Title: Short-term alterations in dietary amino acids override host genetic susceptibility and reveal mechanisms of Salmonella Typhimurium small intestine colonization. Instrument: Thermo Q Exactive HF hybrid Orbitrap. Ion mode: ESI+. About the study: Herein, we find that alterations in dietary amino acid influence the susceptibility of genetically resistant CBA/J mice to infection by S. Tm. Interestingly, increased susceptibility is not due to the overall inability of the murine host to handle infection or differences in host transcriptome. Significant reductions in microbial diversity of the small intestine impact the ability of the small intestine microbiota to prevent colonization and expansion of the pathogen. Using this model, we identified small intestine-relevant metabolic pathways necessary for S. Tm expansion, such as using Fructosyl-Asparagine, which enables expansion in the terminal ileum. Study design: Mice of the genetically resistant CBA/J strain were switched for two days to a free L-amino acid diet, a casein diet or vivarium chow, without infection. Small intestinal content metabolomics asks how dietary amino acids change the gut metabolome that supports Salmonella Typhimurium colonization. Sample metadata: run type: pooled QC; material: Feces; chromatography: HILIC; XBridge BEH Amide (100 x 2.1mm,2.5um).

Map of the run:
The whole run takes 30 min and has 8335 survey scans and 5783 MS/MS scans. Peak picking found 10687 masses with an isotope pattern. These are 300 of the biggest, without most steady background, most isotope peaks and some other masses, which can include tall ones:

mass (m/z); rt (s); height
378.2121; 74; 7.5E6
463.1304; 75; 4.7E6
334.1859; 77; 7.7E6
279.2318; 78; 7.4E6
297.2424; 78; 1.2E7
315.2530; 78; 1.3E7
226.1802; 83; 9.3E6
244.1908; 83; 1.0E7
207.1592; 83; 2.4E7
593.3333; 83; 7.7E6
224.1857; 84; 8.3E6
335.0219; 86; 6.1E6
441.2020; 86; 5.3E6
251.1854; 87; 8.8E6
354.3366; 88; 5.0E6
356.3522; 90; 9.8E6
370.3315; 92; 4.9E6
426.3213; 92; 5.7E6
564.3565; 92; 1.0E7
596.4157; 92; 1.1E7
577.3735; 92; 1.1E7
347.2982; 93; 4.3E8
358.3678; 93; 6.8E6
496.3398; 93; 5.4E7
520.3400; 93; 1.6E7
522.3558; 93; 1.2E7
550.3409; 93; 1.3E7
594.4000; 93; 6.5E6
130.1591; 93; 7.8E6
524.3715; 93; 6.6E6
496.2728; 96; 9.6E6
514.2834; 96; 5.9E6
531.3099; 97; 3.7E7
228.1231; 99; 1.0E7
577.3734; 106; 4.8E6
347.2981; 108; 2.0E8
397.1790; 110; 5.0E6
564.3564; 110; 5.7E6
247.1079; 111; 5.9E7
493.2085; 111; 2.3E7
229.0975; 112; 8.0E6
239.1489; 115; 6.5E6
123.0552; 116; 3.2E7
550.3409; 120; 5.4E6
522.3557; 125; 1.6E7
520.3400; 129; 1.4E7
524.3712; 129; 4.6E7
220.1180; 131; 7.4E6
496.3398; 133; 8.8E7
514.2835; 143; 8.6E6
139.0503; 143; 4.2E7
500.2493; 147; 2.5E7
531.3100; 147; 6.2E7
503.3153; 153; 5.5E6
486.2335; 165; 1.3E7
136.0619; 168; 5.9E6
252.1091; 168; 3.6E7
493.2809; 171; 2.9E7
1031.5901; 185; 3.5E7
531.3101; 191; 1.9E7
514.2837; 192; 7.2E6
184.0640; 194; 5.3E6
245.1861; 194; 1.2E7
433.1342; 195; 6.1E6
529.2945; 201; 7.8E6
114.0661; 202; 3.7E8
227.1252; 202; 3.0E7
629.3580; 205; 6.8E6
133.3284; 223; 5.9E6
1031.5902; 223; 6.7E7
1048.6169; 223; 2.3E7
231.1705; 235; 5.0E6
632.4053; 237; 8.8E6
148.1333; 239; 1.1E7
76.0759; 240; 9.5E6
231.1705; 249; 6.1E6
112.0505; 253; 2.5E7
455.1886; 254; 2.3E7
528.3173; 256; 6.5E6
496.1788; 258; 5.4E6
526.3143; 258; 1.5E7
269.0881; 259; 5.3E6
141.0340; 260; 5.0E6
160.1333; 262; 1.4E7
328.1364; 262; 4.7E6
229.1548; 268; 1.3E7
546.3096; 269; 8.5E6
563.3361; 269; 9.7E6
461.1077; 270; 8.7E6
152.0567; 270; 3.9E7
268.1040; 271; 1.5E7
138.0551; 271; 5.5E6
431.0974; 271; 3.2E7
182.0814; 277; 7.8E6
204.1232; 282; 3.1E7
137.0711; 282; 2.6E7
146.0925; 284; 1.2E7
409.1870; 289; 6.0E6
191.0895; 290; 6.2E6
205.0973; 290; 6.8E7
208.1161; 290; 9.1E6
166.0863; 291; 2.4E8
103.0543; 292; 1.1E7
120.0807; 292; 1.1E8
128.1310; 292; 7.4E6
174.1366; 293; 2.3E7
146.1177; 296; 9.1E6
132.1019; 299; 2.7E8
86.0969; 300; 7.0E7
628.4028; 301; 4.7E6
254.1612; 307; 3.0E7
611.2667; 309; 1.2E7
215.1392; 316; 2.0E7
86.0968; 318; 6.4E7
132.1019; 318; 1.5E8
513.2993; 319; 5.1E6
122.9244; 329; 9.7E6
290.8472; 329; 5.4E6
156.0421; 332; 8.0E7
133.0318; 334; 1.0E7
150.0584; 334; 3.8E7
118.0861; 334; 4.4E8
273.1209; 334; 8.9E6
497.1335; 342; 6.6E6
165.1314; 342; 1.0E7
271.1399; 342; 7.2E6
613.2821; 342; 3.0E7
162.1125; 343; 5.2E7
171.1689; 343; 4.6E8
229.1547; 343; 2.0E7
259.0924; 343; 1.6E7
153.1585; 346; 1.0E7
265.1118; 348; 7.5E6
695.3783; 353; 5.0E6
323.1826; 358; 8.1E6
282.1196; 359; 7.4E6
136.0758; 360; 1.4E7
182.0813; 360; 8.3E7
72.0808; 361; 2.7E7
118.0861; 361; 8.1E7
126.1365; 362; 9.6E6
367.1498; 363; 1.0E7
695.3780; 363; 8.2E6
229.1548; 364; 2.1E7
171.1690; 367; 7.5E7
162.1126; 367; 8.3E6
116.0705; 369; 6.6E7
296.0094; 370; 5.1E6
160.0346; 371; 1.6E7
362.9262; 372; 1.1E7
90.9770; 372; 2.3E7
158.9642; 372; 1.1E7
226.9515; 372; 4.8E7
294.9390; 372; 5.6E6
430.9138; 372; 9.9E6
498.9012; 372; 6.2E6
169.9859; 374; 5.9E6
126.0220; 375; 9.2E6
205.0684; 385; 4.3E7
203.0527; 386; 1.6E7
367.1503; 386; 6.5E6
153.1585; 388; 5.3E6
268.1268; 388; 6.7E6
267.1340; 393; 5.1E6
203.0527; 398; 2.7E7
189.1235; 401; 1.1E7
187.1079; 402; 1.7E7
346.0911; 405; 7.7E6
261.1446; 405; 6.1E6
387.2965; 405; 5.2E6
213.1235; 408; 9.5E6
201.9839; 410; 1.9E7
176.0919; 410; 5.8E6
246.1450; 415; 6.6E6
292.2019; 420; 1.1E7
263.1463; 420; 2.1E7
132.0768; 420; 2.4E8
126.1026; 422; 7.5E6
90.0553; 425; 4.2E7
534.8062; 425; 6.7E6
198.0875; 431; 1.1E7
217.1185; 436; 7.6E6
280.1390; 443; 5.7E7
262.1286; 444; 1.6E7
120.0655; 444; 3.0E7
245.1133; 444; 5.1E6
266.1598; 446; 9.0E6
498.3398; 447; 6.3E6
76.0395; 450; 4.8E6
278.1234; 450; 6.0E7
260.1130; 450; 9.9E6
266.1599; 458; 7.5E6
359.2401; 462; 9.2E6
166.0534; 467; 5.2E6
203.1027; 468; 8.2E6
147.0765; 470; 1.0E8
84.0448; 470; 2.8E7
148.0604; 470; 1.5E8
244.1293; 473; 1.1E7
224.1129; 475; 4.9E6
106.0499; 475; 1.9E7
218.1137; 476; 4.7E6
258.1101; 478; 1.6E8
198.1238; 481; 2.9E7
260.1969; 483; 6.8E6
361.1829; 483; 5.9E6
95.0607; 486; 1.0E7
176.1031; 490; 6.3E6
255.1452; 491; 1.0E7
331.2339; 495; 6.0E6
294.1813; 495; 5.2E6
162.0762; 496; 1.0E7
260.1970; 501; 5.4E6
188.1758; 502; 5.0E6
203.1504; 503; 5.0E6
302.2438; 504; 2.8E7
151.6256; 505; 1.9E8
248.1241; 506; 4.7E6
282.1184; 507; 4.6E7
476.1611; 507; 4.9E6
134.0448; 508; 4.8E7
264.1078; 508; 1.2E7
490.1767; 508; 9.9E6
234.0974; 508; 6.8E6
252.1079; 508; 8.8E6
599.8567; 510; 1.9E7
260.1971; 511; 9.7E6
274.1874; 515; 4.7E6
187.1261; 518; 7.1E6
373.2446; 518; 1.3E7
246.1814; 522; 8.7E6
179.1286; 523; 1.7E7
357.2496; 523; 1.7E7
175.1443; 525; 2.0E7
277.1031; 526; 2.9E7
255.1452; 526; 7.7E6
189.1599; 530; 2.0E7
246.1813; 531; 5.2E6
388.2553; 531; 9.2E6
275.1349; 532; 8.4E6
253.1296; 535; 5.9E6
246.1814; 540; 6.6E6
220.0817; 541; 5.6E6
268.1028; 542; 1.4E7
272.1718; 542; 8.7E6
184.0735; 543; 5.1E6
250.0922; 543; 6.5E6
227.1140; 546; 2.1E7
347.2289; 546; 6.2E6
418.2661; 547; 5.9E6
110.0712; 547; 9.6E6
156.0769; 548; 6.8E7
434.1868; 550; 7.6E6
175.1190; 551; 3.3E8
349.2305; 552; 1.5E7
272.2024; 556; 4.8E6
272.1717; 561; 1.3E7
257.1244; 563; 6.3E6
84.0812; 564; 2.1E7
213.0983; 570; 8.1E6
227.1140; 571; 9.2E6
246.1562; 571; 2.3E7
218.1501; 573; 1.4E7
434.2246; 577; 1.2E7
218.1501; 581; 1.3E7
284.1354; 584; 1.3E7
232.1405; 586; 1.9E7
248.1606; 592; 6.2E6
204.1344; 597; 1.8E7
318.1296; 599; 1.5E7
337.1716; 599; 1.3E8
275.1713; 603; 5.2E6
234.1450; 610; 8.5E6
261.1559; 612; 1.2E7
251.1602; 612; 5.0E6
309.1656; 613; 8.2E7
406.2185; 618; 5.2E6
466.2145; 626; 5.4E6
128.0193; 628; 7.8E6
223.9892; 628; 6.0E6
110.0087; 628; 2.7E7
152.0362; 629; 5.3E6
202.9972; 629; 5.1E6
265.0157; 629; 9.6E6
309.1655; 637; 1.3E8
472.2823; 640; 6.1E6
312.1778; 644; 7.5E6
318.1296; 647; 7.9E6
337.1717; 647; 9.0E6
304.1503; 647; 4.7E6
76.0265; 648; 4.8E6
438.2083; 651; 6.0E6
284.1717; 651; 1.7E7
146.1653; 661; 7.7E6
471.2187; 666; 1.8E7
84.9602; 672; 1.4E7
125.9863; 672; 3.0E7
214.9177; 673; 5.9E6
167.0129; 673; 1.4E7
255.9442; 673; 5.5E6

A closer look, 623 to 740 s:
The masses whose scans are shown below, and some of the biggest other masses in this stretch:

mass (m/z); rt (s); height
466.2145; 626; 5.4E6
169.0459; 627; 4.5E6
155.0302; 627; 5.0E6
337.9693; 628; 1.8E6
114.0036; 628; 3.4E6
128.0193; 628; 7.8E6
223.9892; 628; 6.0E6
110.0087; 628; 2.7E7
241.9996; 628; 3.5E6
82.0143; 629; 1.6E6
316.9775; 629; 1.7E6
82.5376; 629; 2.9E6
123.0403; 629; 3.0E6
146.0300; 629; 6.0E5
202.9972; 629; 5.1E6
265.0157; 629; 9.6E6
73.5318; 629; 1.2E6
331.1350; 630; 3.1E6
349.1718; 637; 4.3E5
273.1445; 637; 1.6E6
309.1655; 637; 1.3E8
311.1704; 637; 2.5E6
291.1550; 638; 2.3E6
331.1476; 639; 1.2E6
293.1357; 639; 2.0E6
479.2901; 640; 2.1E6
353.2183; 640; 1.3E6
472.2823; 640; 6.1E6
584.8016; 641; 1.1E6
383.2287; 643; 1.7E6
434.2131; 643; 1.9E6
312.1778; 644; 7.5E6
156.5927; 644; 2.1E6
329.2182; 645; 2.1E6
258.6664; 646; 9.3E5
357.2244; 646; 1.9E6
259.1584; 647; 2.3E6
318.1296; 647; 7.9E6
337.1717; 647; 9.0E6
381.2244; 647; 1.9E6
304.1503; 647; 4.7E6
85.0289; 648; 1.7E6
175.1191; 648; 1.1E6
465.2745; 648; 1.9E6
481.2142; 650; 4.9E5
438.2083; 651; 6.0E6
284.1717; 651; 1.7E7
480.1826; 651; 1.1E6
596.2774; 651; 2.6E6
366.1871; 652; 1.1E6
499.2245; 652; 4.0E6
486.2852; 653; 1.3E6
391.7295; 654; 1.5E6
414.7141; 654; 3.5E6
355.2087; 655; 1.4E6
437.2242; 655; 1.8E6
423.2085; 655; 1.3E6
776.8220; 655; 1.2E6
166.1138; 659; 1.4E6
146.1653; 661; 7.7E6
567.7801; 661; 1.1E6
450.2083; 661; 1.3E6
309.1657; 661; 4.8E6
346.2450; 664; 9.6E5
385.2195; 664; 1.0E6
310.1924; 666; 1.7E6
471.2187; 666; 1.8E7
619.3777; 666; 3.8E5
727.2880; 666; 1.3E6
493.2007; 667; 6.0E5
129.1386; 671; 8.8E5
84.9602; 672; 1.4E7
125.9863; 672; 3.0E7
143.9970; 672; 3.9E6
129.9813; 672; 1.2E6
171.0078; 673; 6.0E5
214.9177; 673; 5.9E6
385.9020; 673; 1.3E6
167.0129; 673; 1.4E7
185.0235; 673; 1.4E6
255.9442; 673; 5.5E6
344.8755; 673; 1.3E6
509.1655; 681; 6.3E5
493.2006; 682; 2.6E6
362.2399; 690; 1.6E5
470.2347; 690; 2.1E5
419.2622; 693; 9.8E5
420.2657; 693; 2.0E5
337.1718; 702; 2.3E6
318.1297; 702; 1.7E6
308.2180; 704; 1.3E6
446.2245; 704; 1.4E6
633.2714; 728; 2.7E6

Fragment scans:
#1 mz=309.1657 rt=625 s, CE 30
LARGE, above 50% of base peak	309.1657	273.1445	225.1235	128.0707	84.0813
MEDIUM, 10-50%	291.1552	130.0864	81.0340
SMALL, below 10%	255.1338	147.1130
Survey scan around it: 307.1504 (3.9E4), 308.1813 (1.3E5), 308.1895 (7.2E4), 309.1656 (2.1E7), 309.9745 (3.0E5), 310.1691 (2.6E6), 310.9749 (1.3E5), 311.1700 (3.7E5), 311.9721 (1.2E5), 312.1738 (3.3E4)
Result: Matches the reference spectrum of fructosyl-lysine. Formula C12H24N2O7, ion [M+H]+, structure NC(CCCCNCC(=O)C(O)C(O)C(O)CO)C(=O)O. Belongs to Organic acids and derivatives / Carboxylic acids and derivatives.
Peaks: 81.0340 = C5H5O+; 84.0813 = C5H10N+; 128.0707 = C6H10NO2+; 130.0864 = C6H12NO2+ (piece *CCCCC(N)C(=O)O); 147.1130 = C6H15N2O2+ (piece *NCCCCC(N)C(=O)O); 225.1235 = C11H17N2O3+; 255.1338 = C12H19N2O4+ (loss of 3 H2O); 273.1445 = C12H21N2O5+ (loss of 2 H2O); 291.1552 = C12H23N2O6+ (loss of H2O); 309.1657 = C12H25N2O7+ (precursor)

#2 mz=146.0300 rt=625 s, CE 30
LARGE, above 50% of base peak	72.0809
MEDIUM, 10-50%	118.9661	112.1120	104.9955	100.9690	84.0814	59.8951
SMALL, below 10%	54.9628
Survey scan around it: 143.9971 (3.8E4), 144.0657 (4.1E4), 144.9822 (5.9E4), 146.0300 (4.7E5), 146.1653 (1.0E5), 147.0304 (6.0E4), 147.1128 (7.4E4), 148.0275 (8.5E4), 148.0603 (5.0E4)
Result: Unassigned.

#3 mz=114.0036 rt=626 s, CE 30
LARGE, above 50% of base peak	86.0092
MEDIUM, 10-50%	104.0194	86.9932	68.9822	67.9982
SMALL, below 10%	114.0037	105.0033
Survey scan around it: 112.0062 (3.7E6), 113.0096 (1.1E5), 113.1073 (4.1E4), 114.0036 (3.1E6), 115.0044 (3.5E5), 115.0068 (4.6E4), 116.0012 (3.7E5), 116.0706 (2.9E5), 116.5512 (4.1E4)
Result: Probably not a sample metabolite as such: magnesium adduct ion, MgC2H4NO3+.

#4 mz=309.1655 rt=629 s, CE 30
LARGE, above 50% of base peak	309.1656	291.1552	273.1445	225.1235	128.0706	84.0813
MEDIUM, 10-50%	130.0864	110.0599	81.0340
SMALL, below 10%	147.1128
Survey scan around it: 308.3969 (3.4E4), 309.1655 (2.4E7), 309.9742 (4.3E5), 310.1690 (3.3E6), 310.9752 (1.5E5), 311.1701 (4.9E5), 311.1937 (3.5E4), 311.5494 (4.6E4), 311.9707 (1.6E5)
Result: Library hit: fructosyl-lysine; C12H24N2O7; [M+H]+; NC(CCCCNCC(=O)C(O)C(O)C(O)CO)C(=O)O. Class: Carboxylic acids and derivatives.
Peaks: 81.0340 = C5H5O+; 84.0813 = C5H10N+; 110.0599 = C6H8NO+; 128.0706 = C6H10NO2+; 130.0864 = C6H12NO2+ (piece *CCCCC(N)C(=O)O); 147.1128 = C6H15N2O2+ (piece *NCCCCC(N)C(=O)O); 225.1235 = C11H17N2O3+; 273.1445 = C12H21N2O5+ (loss of 2 H2O); 291.1552 = C12H23N2O6+ (loss of H2O); 309.1656 = C12H25N2O7+ (precursor)

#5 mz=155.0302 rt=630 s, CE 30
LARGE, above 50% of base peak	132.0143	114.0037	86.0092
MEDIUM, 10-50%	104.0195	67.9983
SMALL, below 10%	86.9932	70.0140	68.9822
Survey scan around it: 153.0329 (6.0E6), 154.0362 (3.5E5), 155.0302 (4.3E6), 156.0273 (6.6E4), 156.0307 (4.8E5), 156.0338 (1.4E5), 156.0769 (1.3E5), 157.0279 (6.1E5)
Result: Probably not a sample metabolite as such: magnesium adduct ion, MgC4H7N2O3+.

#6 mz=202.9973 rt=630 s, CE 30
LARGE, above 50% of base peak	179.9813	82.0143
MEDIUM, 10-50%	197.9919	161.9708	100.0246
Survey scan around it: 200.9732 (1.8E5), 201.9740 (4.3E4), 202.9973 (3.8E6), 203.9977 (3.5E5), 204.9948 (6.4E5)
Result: Probably not a sample metabolite as such: magnesium adduct ion, MgC4H7N2O4S+.

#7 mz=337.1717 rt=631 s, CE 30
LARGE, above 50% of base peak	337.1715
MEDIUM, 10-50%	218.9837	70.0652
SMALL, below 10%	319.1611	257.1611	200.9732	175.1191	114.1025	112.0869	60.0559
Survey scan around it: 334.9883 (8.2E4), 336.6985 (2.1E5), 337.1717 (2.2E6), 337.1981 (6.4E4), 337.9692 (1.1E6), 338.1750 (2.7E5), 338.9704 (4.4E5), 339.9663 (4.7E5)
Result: Likely formula C12H24N4O7 ([M+H]+, ion C12H25N4O7+).
Structure candidates for C12H24N4O7 [M+H]+, most likely first: N2-Fructopyranosylarginine, N=C(N)NCCCC(NCC1(O)OCC(O)C(O)C1O)C(=O)O, p=0.08; NC(N)=NCCCC(NCC(=O)C(O)C(O)C(O)CO)C(=O)O, p=0.05; none of these, p=0.87
Peaks: 70.0652 = C4H8N+; 112.0869 = C5H10N3+; 114.1025 = C5H12N3+; 175.1191 = C6H15N4O2+; 257.1611 = C11H21N4O3+ (loss of CH4O4); 319.1611 = C12H23N4O6+ (loss of H2O); 337.1715 = C12H25N4O7+ (precursor)

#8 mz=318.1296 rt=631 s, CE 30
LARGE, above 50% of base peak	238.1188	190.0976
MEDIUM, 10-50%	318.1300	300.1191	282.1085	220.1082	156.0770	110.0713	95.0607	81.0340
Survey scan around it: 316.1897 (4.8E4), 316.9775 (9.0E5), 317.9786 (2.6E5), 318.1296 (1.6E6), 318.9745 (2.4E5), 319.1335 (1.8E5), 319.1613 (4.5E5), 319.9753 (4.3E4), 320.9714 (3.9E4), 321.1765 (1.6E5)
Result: Likely formula C12H19N3O7 ([M+H]+, ion C12H20N3O7+). Class: Carboxylic acids and derivatives.
Structure candidates for C12H19N3O7 [M+H]+, most likely first: <small>D</small>-Fructose-<small>L</small>-histidine, O=C(O)C(Cc1cnc[nH]1)NCC(=O)C(O)C(O)C(O)CO, p=0.20; N-(1-Deoxy-1-fructosyl)histidine, O=C(O)C(Cc1c[nH]cn1)NCC1(O)OC(CO)C(O)C1O, p=0.12; O=C(O)C(Cc1cnc[nH]1)NCC1(O)OCC(O)C(O)C1O, p=0.05; none of these, p=0.63
Peaks: 81.0340 = C5H5O+; 95.0607 = C5H7N2+; 110.0713 = C5H8N3+; 156.0770 = C6H10N3O2+; 190.0976 = C10H12N3O+; 220.1082 = C11H14N3O2+; 238.1188 = C11H16N3O3+ (loss of CH4O4); 282.1085 = C12H16N3O5+ (loss of 2 H2O); 300.1191 = C12H18N3O6+ (loss of H2O); 318.1300 = C12H20N3O7+ (precursor)

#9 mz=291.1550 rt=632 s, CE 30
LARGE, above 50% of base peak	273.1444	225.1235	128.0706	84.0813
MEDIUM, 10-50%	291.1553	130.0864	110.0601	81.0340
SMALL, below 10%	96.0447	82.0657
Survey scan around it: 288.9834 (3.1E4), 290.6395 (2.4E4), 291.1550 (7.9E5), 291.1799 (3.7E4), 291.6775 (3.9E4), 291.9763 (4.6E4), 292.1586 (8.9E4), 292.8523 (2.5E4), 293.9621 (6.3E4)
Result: Comes out with scan 1, and together they fit one molecule, C12H24N2O7, as [M+H]+ there and [M+H-H2O]+ here. So this ion is probably C12H23N2O6+.
Peaks: 81.0340 = C5H5O+; 82.0657 = C5H8N+; 84.0813 = C5H10N+; 96.0447 = C5H6NO+; 110.0601 = C6H8NO+; 128.0706 = C6H10NO2+; 130.0864 = C6H12NO2+; 225.1235 = C11H17N2O3+; 273.1444 = C12H21N2O5+ (loss of H2O); 291.1553 = C12H23N2O6+ (precursor)

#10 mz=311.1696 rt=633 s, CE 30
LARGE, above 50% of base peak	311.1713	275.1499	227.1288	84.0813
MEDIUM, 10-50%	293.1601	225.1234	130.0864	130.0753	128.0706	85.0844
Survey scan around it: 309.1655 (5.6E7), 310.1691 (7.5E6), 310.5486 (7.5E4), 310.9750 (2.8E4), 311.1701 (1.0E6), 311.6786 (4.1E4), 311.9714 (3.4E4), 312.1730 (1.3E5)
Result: Precursor loses H2O to 293.1601, 2 H2O to 275.1499. By mass alone: 130.0864 C6H12NO2+, 128.0706 C6H10NO2+, 84.0813 C5H10N+. Possible markers: 84.0813 (lysine or pipecolate immonium).

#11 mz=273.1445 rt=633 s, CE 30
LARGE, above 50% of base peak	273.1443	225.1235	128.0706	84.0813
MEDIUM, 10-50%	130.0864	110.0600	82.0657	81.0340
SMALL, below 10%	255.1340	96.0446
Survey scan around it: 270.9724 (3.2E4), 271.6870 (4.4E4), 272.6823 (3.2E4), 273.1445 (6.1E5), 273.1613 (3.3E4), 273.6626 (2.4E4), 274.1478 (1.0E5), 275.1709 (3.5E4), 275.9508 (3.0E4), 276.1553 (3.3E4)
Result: Appears at about the same time as scan 1, and the two masses fit one molecule, C12H24N2O7, as [M+H]+ there and [M+H-2H2O]+ here. That would make the ion C12H21N2O5+.
Peaks: 81.0340 = C5H5O+; 82.0657 = C5H8N+; 84.0813 = C5H10N+; 96.0446 = C5H6NO+; 110.0600 = C6H8NO+; 128.0706 = C6H10NO2+; 130.0864 = C6H12NO2+; 225.1235 = C11H17N2O3+ (loss of CH4O2); 255.1340 = C12H19N2O4+ (loss of H2O); 273.1443 = C12H21N2O5+ (precursor)

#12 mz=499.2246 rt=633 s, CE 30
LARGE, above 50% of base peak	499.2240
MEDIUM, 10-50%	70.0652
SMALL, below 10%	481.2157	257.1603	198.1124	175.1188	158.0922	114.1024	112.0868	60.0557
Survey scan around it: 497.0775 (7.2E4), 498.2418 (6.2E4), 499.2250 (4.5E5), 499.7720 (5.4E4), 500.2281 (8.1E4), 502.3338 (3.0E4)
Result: Likely formula C18H34N4O12 ([M+H]+, ion C18H35N4O12+).
Structure candidates for C18H34N4O12 [M+H]+, most likely first: N2-Maltulosylarginine, N=C(N)NCCCC(NCC1(O)OCC(OC2OC(CO)C(O)C(O)C2O)C(O)C1O)C(=O)O, p=0.10; NC(N)=NCCCC(NCC1(O)OCC(O)C(OC2OC(CO)C(O)C(O)C2O)C1O)C(=O)O, p=0.09; none of these, p=0.81
Peaks: 70.0652 = C4H8N+; 112.0868 = C5H10N3+; 114.1024 = C5H12N3+; 158.0922 = C6H12N3O2+; 175.1188 = C6H15N4O2+; 198.1124 = C10H16NO3+; 257.1603 = C11H21N4O3+; 481.2157 = C18H33N4O11+ (loss of H2O); 499.2240 = C18H35N4O12+ (precursor)

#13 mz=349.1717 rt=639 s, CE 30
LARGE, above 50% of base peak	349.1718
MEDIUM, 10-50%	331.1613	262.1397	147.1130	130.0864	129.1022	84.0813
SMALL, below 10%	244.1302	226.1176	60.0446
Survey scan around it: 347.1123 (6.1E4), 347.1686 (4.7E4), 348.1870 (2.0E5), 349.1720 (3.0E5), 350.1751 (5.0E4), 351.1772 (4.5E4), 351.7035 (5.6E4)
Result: Tentatively aspartylseryllysine, NCCCCC(NC(=O)C(CO)NC(=O)C(N)CC(=O)O)C(=O)O or a related isomer (C13H24N4O7, [M+H]+).
Peaks: 60.0446 = C2H6NO+; 84.0813 = C5H10N+; 129.1022 = C6H13N2O+; 130.0864 = C6H12NO2+; 147.1130 = C6H15N2O2+; 244.1302 = C10H18N3O4+; 262.1397 = C10H20N3O5+ (loss of C3H5NO2); 331.1613 = C13H23N4O6+ (loss of H2O); 349.1718 = C13H25N4O7+ (precursor)

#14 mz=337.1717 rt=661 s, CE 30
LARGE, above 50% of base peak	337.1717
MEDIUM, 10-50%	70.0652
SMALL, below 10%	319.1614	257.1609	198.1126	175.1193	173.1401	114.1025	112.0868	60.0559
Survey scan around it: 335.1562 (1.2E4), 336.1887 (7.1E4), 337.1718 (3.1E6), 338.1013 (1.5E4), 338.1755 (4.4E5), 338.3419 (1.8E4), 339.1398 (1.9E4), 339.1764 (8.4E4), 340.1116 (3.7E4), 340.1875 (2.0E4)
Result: The ion is C12H25N4O7+.
Peaks: 70.0652 = C4H8N+; 112.0868 = C5H10N3+; 114.1025 = C5H12N3+; 173.1401 = C7H17N4O+; 175.1193 = C6H15N4O2+; 198.1126 = C10H16NO3+; 257.1609 = C11H21N4O3+ (loss of CH4O4); 319.1614 = C12H23N4O6+ (loss of H2O); 337.1717 = C12H25N4O7+ (precursor)

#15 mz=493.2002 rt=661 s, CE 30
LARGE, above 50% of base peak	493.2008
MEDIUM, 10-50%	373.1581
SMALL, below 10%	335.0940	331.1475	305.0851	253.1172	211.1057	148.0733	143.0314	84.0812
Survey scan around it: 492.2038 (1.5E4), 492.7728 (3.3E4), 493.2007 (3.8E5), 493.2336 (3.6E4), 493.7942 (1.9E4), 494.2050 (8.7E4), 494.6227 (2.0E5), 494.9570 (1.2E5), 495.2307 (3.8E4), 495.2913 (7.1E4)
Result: Likely formula C18H34N2O12 ([M+Na]+, ion C18H34N2NaO12+).
Peaks: 84.0812 = C5H10N+; 143.0314 = C4H8NaO4+; 148.0733 = C7H11NNaO+; 211.1057 = C8H16N2NaO3+; 305.0851 = C10H18NaO9+; 331.1475 = C12H24N2NaO7+; 335.0940 = C8H19N2O12+; 373.1581 = C14H26N2NaO8+; 493.2008 = C18H34N2NaO12+ (precursor)

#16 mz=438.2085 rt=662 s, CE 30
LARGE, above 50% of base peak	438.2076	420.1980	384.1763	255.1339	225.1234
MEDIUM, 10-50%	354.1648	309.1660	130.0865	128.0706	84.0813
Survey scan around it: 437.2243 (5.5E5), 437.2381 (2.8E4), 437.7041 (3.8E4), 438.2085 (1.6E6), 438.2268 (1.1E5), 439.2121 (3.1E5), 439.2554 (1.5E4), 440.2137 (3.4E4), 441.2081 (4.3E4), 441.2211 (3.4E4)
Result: Likely formula C17H31N3O10 ([M+H]+, ion C17H32N3O10+). Class: Carboxylic acids and derivatives.
Peaks: 84.0813 = C5H10N+; 128.0706 = C6H10NO2+; 130.0865 = C6H12NO2+; 225.1234 = C11H17N2O3+; 255.1339 = C12H19N2O4+; 309.1660 = C12H25N2O7+; 384.1763 = C17H26N3O7+ (loss of 3 H2O); 420.1980 = C17H30N3O9+ (loss of H2O); 438.2076 = C17H32N3O10+ (precursor)

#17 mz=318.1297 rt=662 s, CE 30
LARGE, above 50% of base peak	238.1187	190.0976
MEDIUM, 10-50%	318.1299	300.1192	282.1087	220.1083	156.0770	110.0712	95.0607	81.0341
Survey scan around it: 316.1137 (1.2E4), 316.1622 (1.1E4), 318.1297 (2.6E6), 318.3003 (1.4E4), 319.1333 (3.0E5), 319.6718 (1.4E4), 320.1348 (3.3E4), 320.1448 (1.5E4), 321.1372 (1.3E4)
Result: Likely formula C12H19N3O7 ([M+H]+, ion C12H20N3O7+). Class: Carboxylic acids and derivatives.
Structure candidates for C12H19N3O7 [M+H]+, most likely first: <small>D</small>-Fructose-<small>L</small>-histidine, O=C(O)C(Cc1cnc[nH]1)NCC(=O)C(O)C(O)C(O)CO, p=0.20; N-(1-Deoxy-1-fructosyl)histidine, O=C(O)C(Cc1c[nH]cn1)NCC1(O)OC(CO)C(O)C1O, p=0.12; O=C(O)C(Cc1cnc[nH]1)NCC1(O)OCC(O)C(O)C1O, p=0.05; none of these, p=0.63
Peaks: 81.0341 = C5H5O+; 95.0607 = C5H7N2+; 110.0712 = C5H8N3+; 156.0770 = C6H10N3O2+; 190.0976 = C10H12N3O+; 220.1083 = C11H14N3O2+; 238.1187 = C11H16N3O3+ (loss of CH4O4); 282.1087 = C12H16N3O5+ (loss of 2 H2O); 300.1192 = C12H18N3O6+ (loss of H2O); 318.1299 = C12H20N3O7+ (precursor)

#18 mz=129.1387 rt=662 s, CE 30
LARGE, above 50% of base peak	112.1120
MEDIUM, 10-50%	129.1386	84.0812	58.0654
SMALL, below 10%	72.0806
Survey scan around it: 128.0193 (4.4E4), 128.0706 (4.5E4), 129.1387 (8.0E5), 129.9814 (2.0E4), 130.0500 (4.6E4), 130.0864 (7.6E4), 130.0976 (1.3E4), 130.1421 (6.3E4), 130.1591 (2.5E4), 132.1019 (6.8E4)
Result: Likely formula C7H16N2 ([M+H]+, ion C7H17N2+). Class: Organonitrogen compounds.
Structure candidates for C7H16N2 [M+H]+, most likely first: 3-pyrrolidin-1-ylpropan-1-amine, NCCCN1CCCC1, p=0.23; none of these, p=0.77
Peaks: 58.0654 = C3H8N+ (loss of C4H9N); 72.0806 = C4H10N+ (loss of C3H7N); 84.0812 = C5H10N+ (loss of C2H7N); 112.1120 = C7H14N+ (loss of NH3); 129.1386 = C7H17N2+ (precursor)

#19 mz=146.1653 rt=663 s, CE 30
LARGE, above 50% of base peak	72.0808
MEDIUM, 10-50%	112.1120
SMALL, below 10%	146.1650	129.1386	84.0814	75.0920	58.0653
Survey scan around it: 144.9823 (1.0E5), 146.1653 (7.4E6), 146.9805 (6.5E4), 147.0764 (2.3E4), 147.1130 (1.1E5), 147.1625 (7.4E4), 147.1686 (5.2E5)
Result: [M+H]+ of spermidine (C7H19N3); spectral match. NCCCCNCCCN. Class: Organic nitrogen compounds > Organonitrogen compounds.
Peaks: 58.0653 = C3H8N+ (loss of C4H12N2); 72.0808 = C4H10N+ (piece *CCCCN); 75.0920 = C3H11N2+ (loss of C4H9N); 129.1386 = C7H17N2+ (loss of NH3); 146.1650 = C7H20N3+ (precursor)

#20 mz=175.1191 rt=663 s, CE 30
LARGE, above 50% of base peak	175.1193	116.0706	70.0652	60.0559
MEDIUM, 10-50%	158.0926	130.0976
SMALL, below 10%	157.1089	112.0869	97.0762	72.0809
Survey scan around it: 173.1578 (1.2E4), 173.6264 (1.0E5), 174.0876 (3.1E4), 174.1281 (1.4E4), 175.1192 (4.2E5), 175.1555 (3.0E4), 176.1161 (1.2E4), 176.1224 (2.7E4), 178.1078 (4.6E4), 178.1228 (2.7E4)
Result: This mass peaks at the same time as that of scan 7, which has this ion among its fragments, so it may be a piece formed before the scan. From this scan alone: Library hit: Arginine; C6H14N4O2; [M+H]+; N=C(N)NCCCC(N)C(=O)O.
Peaks: 70.0652 = C4H8N+; 72.0809 = C4H10N+; 112.0869 = C5H10N3+ (loss of CH5NO2); 116.0706 = C5H10NO2+ (piece *CCCC(N)C(=O)O); 130.0976 = C5H12N3O+ (loss of CH3NO); 157.1089 = C6H13N4O+ (loss of H2O); 158.0926 = C6H12N3O2+ (loss of NH3); 175.1193 = C6H15N4O2+ (precursor)

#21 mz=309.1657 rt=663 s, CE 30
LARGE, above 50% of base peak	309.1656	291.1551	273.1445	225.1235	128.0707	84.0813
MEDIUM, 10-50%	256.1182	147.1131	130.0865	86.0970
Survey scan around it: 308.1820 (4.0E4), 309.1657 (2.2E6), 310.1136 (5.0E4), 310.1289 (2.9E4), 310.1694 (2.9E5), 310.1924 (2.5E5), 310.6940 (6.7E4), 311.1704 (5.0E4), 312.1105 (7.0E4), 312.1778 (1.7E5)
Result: C12H24N2O7, [M+H]+: fructosyl-lysine or an isomer (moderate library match). NC(CCCCNCC(=O)C(O)C(O)C(O)CO)C(=O)O. Class: Organic acids and derivatives > Carboxylic acids and derivatives.
Peaks: 84.0813 = C5H10N+; 86.0970 = C5H12N+; 128.0707 = C6H10NO2+; 130.0865 = C6H12NO2+; 147.1131 = C6H15N2O2+; 225.1235 = C11H17N2O3+; 256.1182 = C12H18NO5+ (loss of 2 H2O + NH3); 273.1445 = C12H21N2O5+ (loss of 2 H2O); 291.1551 = C12H23N2O6+ (loss of H2O); 309.1656 = C12H25N2O7+ (precursor)

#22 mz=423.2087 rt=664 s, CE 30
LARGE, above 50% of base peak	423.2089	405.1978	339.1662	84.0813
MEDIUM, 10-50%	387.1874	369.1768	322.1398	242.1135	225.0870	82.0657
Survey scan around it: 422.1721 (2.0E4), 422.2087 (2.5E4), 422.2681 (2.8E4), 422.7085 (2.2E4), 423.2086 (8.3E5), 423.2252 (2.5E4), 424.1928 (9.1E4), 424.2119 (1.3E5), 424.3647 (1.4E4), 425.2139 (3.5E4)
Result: Likely formula C16H30N4O9 ([M+H]+, ion C16H31N4O9+). Class: Carboxylic acids and derivatives.
Structure candidates for C16H30N4O9 [M+H]+, most likely first: NC(=O)CC(NC(=O)C(N)CCCCNCC(=O)C(O)C(O)C(O)CO)C(=O)O (in silico), p=0.17; none of these, p=0.83
Peaks: 82.0657 = C5H8N+; 84.0813 = C5H10N+; 225.0870 = C10H13N2O4+; 242.1135 = C10H16N3O4+; 322.1398 = C15H20N3O5+; 369.1768 = C16H25N4O6+ (loss of 3 H2O); 387.1874 = C16H27N4O7+ (loss of 2 H2O); 405.1978 = C16H29N4O8+ (loss of H2O); 423.2089 = C16H31N4O9+ (precursor)

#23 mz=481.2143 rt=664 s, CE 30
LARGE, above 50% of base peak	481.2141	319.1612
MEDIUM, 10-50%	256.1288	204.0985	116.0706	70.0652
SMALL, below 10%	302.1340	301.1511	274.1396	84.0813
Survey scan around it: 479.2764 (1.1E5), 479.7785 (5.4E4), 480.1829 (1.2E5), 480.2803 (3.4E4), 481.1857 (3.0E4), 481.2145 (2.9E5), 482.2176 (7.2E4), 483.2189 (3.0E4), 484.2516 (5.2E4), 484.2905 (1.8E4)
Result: This mass peaks at the same time as that of scan 12, which has this ion among its fragments, so it may be a piece broken off in the ion source. From this scan alone: Likely formula C18H32N4O11 ([M+H]+, ion C18H33N4O11+). Class: Carboxylic acids and derivatives.
Structure candidates for C18H32N4O11 [M+H]+, most likely first: NC(CCCN=C1NC(=O)C(CC(O)C(O)COC2OC(CO)C(O)C(O)C2O)N1)C(=O)O (in silico), p=0.10; none of these, p=0.90
Peaks: 70.0652 = C4H8N+; 84.0813 = C5H10N+; 116.0706 = C5H10NO2+; 204.0985 = C7H14N3O4+; 256.1288 = C11H18N3O4+; 274.1396 = C11H20N3O5+; 301.1511 = C12H21N4O5+; 302.1340 = C12H20N3O6+; 319.1612 = C12H23N4O6+; 481.2141 = C18H33N4O11+ (precursor)

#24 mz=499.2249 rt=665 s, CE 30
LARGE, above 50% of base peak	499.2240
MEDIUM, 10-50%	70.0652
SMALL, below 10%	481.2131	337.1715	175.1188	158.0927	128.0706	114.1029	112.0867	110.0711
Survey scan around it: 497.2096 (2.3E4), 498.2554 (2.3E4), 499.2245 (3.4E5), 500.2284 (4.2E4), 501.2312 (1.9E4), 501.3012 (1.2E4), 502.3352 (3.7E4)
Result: Likely formula C18H34N4O12 ([M+H]+, ion C18H35N4O12+).
Structure candidates for C18H34N4O12 [M+H]+, most likely first: N2-Maltulosylarginine, N=C(N)NCCCC(NCC1(O)OCC(OC2OC(CO)C(O)C(O)C2O)C(O)C1O)C(=O)O, p=0.10; NC(N)=NCCCC(NCC1(O)OCC(O)C(OC2OC(CO)C(O)C(O)C2O)C1O)C(=O)O, p=0.09; none of these, p=0.81
Peaks: 70.0652 = C4H8N+; 110.0711 = C5H8N3+; 112.0867 = C5H10N3+; 114.1029 = C5H12N3+; 128.0706 = C6H10NO2+; 158.0927 = C6H12N3O2+; 175.1188 = C6H15N4O2+; 337.1715 = C12H25N4O7+; 481.2131 = C18H33N4O11+ (loss of H2O); 499.2240 = C18H35N4O12+ (precursor)

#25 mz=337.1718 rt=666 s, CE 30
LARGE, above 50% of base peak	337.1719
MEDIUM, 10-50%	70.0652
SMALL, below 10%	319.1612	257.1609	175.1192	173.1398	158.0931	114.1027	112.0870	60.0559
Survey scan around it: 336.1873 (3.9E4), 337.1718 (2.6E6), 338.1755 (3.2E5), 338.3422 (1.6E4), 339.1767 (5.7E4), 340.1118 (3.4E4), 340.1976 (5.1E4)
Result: The ion is C12H25N4O7+.
Peaks: 70.0652 = C4H8N+; 112.0870 = C5H10N3+; 114.1027 = C5H12N3+; 158.0931 = C6H12N3O2+; 173.1398 = C7H17N4O+; 175.1192 = C6H15N4O2+; 257.1609 = C11H21N4O3+ (loss of CH4O4); 319.1612 = C12H23N4O6+ (loss of H2O); 337.1719 = C12H25N4O7+ (precursor)

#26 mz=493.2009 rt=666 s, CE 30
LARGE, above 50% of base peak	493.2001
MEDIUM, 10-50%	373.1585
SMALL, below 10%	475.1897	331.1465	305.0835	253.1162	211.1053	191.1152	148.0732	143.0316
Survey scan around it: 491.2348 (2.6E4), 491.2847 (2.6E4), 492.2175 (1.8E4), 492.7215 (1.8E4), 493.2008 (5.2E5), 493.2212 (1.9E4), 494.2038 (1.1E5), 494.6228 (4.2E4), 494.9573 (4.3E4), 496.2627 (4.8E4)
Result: Likely formula C18H34N2O12 ([M+Na]+, ion C18H34N2NaO12+).
Peaks: 143.0316 = C4H8NaO4+; 148.0732 = C7H11NNaO+; 191.1152 = C9H16N2NaO+; 211.1053 = C8H16N2NaO3+; 253.1162 = C10H18N2NaO4+; 305.0835 = C7H17N2O11+; 373.1585 = C14H26N2NaO8+; 475.1897 = C18H32N2NaO11+ (loss of H2O); 493.2001 = C18H34N2NaO12+ (precursor)

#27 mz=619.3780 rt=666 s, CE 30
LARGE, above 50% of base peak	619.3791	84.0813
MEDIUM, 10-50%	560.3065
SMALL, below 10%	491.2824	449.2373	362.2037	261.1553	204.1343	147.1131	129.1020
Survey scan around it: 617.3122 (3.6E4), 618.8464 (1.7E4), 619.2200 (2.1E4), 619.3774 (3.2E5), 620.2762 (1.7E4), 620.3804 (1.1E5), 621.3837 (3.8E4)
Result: By mass alone: 147.1131 C6H15N2O2+, 129.1020 C6H13N2O+, 84.0813 C5H10N+. Possible markers: 84.0813 (lysine or pipecolate immonium).

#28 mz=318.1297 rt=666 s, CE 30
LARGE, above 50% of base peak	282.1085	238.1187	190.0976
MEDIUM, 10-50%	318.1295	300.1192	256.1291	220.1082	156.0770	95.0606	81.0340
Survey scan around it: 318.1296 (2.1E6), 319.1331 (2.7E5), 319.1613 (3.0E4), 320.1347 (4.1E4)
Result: Likely formula C12H19N3O7 ([M+H]+, ion C12H20N3O7+). Class: Carboxylic acids and derivatives.
Structure candidates for C12H19N3O7 [M+H]+, most likely first: <small>D</small>-Fructose-<small>L</small>-histidine, O=C(O)C(Cc1cnc[nH]1)NCC(=O)C(O)C(O)C(O)CO, p=0.20; N-(1-Deoxy-1-fructosyl)histidine, O=C(O)C(Cc1c[nH]cn1)NCC1(O)OC(CO)C(O)C1O, p=0.12; O=C(O)C(Cc1cnc[nH]1)NCC1(O)OCC(O)C(O)C1O, p=0.05; none of these, p=0.63
Peaks: 81.0340 = C5H5O+; 95.0606 = C5H7N2+; 156.0770 = C6H10N3O2+; 190.0976 = C10H12N3O+; 220.1082 = C11H14N3O2+; 238.1187 = C11H16N3O3+ (loss of CH4O4); 256.1291 = C11H18N3O4+ (loss of CH2O3); 282.1085 = C12H16N3O5+ (loss of 2 H2O); 300.1192 = C12H18N3O6+ (loss of H2O); 318.1295 = C12H20N3O7+ (precursor)

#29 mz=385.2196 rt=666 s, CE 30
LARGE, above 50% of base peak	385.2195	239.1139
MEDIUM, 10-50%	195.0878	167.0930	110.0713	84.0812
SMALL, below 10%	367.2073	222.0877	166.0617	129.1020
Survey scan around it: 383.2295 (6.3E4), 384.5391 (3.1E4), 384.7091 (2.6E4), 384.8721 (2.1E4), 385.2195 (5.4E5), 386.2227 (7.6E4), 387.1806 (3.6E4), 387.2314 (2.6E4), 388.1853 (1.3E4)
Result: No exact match. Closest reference: glycyl-l-histidyl-l-lysine, NCCCCC(NC(=O)C(Cc1c[nH]cn1)NC(=O)CN)C(=O)O ([M+H]+ 341.1932), shifted by +44.0262 (+C2H4O). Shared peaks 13, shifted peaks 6. So [M+H]+ of C16H28N6O5. The formula is firmer than the structure.
Peaks: 84.0812 = C5H10N+; 110.0713 = C5H8N3+; 129.1020 = C6H13N2O+; 166.0617 = C7H8N3O2+; 167.0930 = C7H11N4O+; 195.0878 = C8H11N4O2+; 222.0877 = C10H12N3O3+; 239.1139 = C10H15N4O3+; 385.2195 = C16H29N6O5+ (precursor)

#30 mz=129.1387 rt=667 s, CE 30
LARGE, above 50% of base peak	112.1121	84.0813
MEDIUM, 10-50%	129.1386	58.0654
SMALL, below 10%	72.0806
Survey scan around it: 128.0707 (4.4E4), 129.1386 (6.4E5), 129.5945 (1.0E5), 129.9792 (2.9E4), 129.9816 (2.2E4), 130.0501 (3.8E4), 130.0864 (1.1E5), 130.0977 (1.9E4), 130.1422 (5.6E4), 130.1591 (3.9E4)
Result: The ion is C7H17N2+. Class: Organonitrogen compounds. Possibly formed in the source.
Peaks: 58.0654 = C3H8N+ (loss of C4H9N); 72.0806 = C4H10N+ (loss of C3H7N); 84.0813 = C5H10N+ (loss of C2H7N); 112.1121 = C7H14N+ (loss of NH3); 129.1386 = C7H17N2+ (precursor)

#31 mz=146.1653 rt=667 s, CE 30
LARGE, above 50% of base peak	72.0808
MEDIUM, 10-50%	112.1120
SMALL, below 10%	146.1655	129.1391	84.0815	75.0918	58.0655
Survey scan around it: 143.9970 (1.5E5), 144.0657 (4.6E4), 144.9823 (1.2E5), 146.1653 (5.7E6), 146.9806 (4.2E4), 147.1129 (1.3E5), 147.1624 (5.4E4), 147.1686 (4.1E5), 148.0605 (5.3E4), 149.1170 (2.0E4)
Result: [M+H]+, C7H19N3, NCCCCNCCCN, spermidine [level 2]. (Organic nitrogen compounds / Organonitrogen compounds).
Peaks: 58.0655 = C3H8N+ (loss of C4H12N2); 72.0808 = C4H10N+ (piece *CCCCN); 75.0918 = C3H11N2+ (loss of C4H9N); 129.1391 = C7H17N2+ (loss of NH3); 146.1655 = C7H20N3+ (precursor)

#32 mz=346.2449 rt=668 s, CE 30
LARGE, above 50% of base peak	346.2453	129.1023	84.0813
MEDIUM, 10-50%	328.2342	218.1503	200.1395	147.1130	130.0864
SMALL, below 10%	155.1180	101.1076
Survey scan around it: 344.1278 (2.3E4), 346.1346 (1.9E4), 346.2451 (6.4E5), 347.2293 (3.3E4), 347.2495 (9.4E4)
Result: Likely formula C15H31N5O4 ([M+H]+, ion C15H32N5O4+).
Structure candidates for C15H31N5O4 [M+H]+, most likely first: lysylalanyllysine, CC(NC(=O)C(N)CCCCN)C(=O)NC(CCCCN)C(=O)O, p=0.46; none of these, p=0.54
Peaks: 84.0813 = C5H10N+; 101.1076 = C5H13N2+; 129.1023 = C6H13N2O+; 130.0864 = C6H12NO2+; 147.1130 = C6H15N2O2+; 155.1180 = C8H15N2O+; 200.1395 = C9H18N3O2+; 218.1503 = C9H20N3O3+; 328.2342 = C15H30N5O3+ (loss of H2O); 346.2453 = C15H32N5O4+ (precursor)

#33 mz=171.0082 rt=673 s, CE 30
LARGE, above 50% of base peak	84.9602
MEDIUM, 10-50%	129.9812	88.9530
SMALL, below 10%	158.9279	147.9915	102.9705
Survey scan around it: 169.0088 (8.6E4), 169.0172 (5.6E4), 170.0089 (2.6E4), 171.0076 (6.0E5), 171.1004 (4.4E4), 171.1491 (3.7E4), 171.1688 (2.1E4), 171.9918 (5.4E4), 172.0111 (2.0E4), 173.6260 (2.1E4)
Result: Reads as inorganic or metal-containing ion.

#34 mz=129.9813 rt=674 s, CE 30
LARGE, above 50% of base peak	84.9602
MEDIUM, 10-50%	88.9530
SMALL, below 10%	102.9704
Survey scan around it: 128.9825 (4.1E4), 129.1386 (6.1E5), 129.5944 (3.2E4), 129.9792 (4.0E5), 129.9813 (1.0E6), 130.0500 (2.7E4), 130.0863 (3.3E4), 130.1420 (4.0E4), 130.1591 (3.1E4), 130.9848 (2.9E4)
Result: Reads as inorganic or metal-containing ion.

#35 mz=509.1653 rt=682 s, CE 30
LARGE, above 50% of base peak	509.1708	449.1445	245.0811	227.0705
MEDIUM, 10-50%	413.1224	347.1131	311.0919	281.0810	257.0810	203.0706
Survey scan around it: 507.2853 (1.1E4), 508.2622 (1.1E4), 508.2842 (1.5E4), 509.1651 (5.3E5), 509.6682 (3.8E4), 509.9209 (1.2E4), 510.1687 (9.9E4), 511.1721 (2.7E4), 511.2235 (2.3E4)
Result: Precursor loses C2H4O2 to 449.1445, C6H10O5 to 347.1131.

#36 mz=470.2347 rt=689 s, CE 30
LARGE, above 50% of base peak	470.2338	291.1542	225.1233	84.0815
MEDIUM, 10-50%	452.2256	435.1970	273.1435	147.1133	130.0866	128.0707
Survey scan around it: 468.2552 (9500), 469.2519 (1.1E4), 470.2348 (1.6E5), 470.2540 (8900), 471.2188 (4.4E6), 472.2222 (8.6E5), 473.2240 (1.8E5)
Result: Precursor loses H2O to 452.2256, H2O + NH3 to 435.1970. By mass alone: 147.1133 C6H15N2O2+, 130.0866 C6H12NO2+, 128.0707 C6H10NO2+.

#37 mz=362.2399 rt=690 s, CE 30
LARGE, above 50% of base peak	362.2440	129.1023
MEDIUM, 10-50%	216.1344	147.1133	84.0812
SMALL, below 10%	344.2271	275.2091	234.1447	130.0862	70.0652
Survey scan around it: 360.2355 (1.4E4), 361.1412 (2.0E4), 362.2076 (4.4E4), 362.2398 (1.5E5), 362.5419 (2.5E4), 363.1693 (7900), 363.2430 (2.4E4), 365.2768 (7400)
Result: Candidate ion formulas, none certain: C15H32N5O5+, score 0.88. If right, neutral C15H31N5O5, [M+H]+. Assuming C15H32N5O5+: fragments: 234.1447 C9H20N3O4+, 216.1344 C9H18N3O3+, 147.1133 C6H15N2O2+, 130.0862 C6H12NO2+, 129.1023 C6H13N2O+, 84.0812 C5H10N+, 70.0652 C4H8N+.

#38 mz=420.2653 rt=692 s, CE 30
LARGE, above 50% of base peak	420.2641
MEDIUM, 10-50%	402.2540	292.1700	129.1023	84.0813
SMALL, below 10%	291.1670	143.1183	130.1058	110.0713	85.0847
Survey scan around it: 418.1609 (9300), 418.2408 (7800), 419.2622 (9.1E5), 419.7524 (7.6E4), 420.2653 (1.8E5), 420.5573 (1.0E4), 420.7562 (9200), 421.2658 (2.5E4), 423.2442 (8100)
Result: Likely formula C17H34N6O6 ([M+H]+, ion C17H35N6O6+). The selected precursor is its M+1 isotope peak.

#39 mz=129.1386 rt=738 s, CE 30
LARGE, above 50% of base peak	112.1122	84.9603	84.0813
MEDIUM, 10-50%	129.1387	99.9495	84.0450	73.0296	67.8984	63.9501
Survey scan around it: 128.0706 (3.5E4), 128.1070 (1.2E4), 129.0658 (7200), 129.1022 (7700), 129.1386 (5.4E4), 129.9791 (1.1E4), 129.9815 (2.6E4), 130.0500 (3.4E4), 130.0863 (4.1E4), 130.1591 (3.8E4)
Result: The ion is C7H17N2+. Possibly formed in the source.
Peaks: 84.0813 = C5H10N+ (loss of C2H7N); 112.1122 = C7H14N+ (loss of NH3); 129.1387 = C7H17N2+ (precursor)

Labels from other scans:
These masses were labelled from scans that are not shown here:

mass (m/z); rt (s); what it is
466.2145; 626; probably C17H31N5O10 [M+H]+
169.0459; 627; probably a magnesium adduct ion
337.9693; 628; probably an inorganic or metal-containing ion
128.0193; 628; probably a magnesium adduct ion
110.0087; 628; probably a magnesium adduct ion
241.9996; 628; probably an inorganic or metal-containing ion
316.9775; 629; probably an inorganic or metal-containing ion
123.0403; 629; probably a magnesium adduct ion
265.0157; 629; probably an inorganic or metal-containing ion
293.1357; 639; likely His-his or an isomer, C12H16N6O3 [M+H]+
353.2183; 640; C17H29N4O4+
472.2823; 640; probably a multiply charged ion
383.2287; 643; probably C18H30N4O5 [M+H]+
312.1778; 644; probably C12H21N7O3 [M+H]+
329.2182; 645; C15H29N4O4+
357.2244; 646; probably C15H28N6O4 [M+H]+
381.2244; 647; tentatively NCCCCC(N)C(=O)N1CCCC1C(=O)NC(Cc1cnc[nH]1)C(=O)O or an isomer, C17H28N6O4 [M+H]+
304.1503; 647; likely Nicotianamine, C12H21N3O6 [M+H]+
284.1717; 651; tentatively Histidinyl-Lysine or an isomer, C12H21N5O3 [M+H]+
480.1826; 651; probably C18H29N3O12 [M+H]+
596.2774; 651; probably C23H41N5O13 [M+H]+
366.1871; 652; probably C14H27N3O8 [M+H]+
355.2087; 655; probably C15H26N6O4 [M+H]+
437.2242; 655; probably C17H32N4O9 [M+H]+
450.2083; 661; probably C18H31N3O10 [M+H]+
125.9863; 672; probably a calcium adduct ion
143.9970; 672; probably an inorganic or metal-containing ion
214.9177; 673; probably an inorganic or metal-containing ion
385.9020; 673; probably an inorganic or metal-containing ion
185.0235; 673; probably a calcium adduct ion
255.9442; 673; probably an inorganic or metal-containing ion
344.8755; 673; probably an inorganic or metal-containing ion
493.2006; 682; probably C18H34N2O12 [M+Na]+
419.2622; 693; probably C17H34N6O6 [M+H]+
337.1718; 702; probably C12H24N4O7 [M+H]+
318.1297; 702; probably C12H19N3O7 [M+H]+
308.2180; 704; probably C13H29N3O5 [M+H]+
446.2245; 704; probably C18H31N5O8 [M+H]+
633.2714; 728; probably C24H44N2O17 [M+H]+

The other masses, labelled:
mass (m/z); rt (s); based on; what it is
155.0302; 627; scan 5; probably a magnesium adduct ion
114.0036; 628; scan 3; probably a magnesium adduct ion
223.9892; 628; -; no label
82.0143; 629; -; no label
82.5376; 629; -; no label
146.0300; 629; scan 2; no label
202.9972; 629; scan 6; probably a magnesium adduct ion
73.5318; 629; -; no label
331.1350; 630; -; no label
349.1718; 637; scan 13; tentatively aspartylseryllysine or an isomer, C13H24N4O7 [M+H]+
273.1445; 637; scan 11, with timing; probably [M+H-2H2O]+ of the molecule that gives 309.1655 (putatively fructosyl-lysine)
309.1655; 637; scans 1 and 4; putatively fructosyl-lysine, C12H24N2O7 [M+H]+
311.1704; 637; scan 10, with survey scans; probably an isotope peak of 309.1655
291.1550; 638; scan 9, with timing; probably [M+H-H2O]+ of the molecule that gives 309.1655 (putatively fructosyl-lysine)
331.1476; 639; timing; probably [M+Na]+ of the molecule that gives 309.1655 (putatively fructosyl-lysine)
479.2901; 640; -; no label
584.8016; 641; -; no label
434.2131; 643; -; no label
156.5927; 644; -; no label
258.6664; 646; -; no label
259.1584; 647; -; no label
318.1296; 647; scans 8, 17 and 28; probably C12H19N3O7 [M+H]+
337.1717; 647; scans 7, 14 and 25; probably C12H24N4O7 [M+H]+
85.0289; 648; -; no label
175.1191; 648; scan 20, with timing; putatively Arginine, C6H14N4O2 [M+H]+, though it may just be an in-source fragment of the molecule that gives 337.1717 (C12H24N4O7)
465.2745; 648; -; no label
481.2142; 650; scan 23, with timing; C18H33N4O11+, probably an in-source fragment of the molecule that gives 499.2245 (C18H34N4O12)
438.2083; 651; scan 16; probably C17H31N3O10 [M+H]+
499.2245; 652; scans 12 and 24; probably C18H34N4O12 [M+H]+
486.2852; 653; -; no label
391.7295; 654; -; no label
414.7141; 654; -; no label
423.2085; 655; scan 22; probably C16H30N4O9 [M+H]+
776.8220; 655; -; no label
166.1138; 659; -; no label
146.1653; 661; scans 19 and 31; putatively spermidine, C7H19N3 [M+H]+
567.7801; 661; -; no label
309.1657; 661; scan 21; tentatively fructosyl-lysine or an isomer, C12H24N2O7 [M+H]+
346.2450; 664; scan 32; probably C15H31N5O4 [M+H]+
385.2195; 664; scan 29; probably C16H28N6O5 [M+H]+
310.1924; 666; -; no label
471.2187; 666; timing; probably [M+H]+ of the molecule that gives 493.2007 (C18H34N2O12)
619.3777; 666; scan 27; no label
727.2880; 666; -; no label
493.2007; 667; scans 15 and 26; probably C18H34N2O12 [M+Na]+
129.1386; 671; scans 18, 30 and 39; probably C7H16N2 [M+H]+
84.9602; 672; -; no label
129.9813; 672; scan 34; probably an inorganic or metal-containing ion
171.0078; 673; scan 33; probably an inorganic or metal-containing ion
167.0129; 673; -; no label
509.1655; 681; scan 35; no label
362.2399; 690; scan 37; no label
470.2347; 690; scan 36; no label
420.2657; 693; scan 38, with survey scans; probably an isotope peak of 419.2622

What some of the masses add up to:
- At 637 s, 4 masses probably come from one molecule, putatively fructosyl-lysine (C12H24N2O7): 309.1655 [M+H]+, 331.1476 [M+Na]+, 291.1550 [M+H-H2O]+ and 273.1445 [M+H-2H2O]+.
- At 652 s, 2 masses probably come from one molecule, C18H34N4O12: 499.2245 [M+H]+ and 481.2142 fragment.
- At 667 s, 2 masses probably come from one molecule, C18H34N2O12: 493.2007 [M+Na]+ and 471.2187 [M+H]+.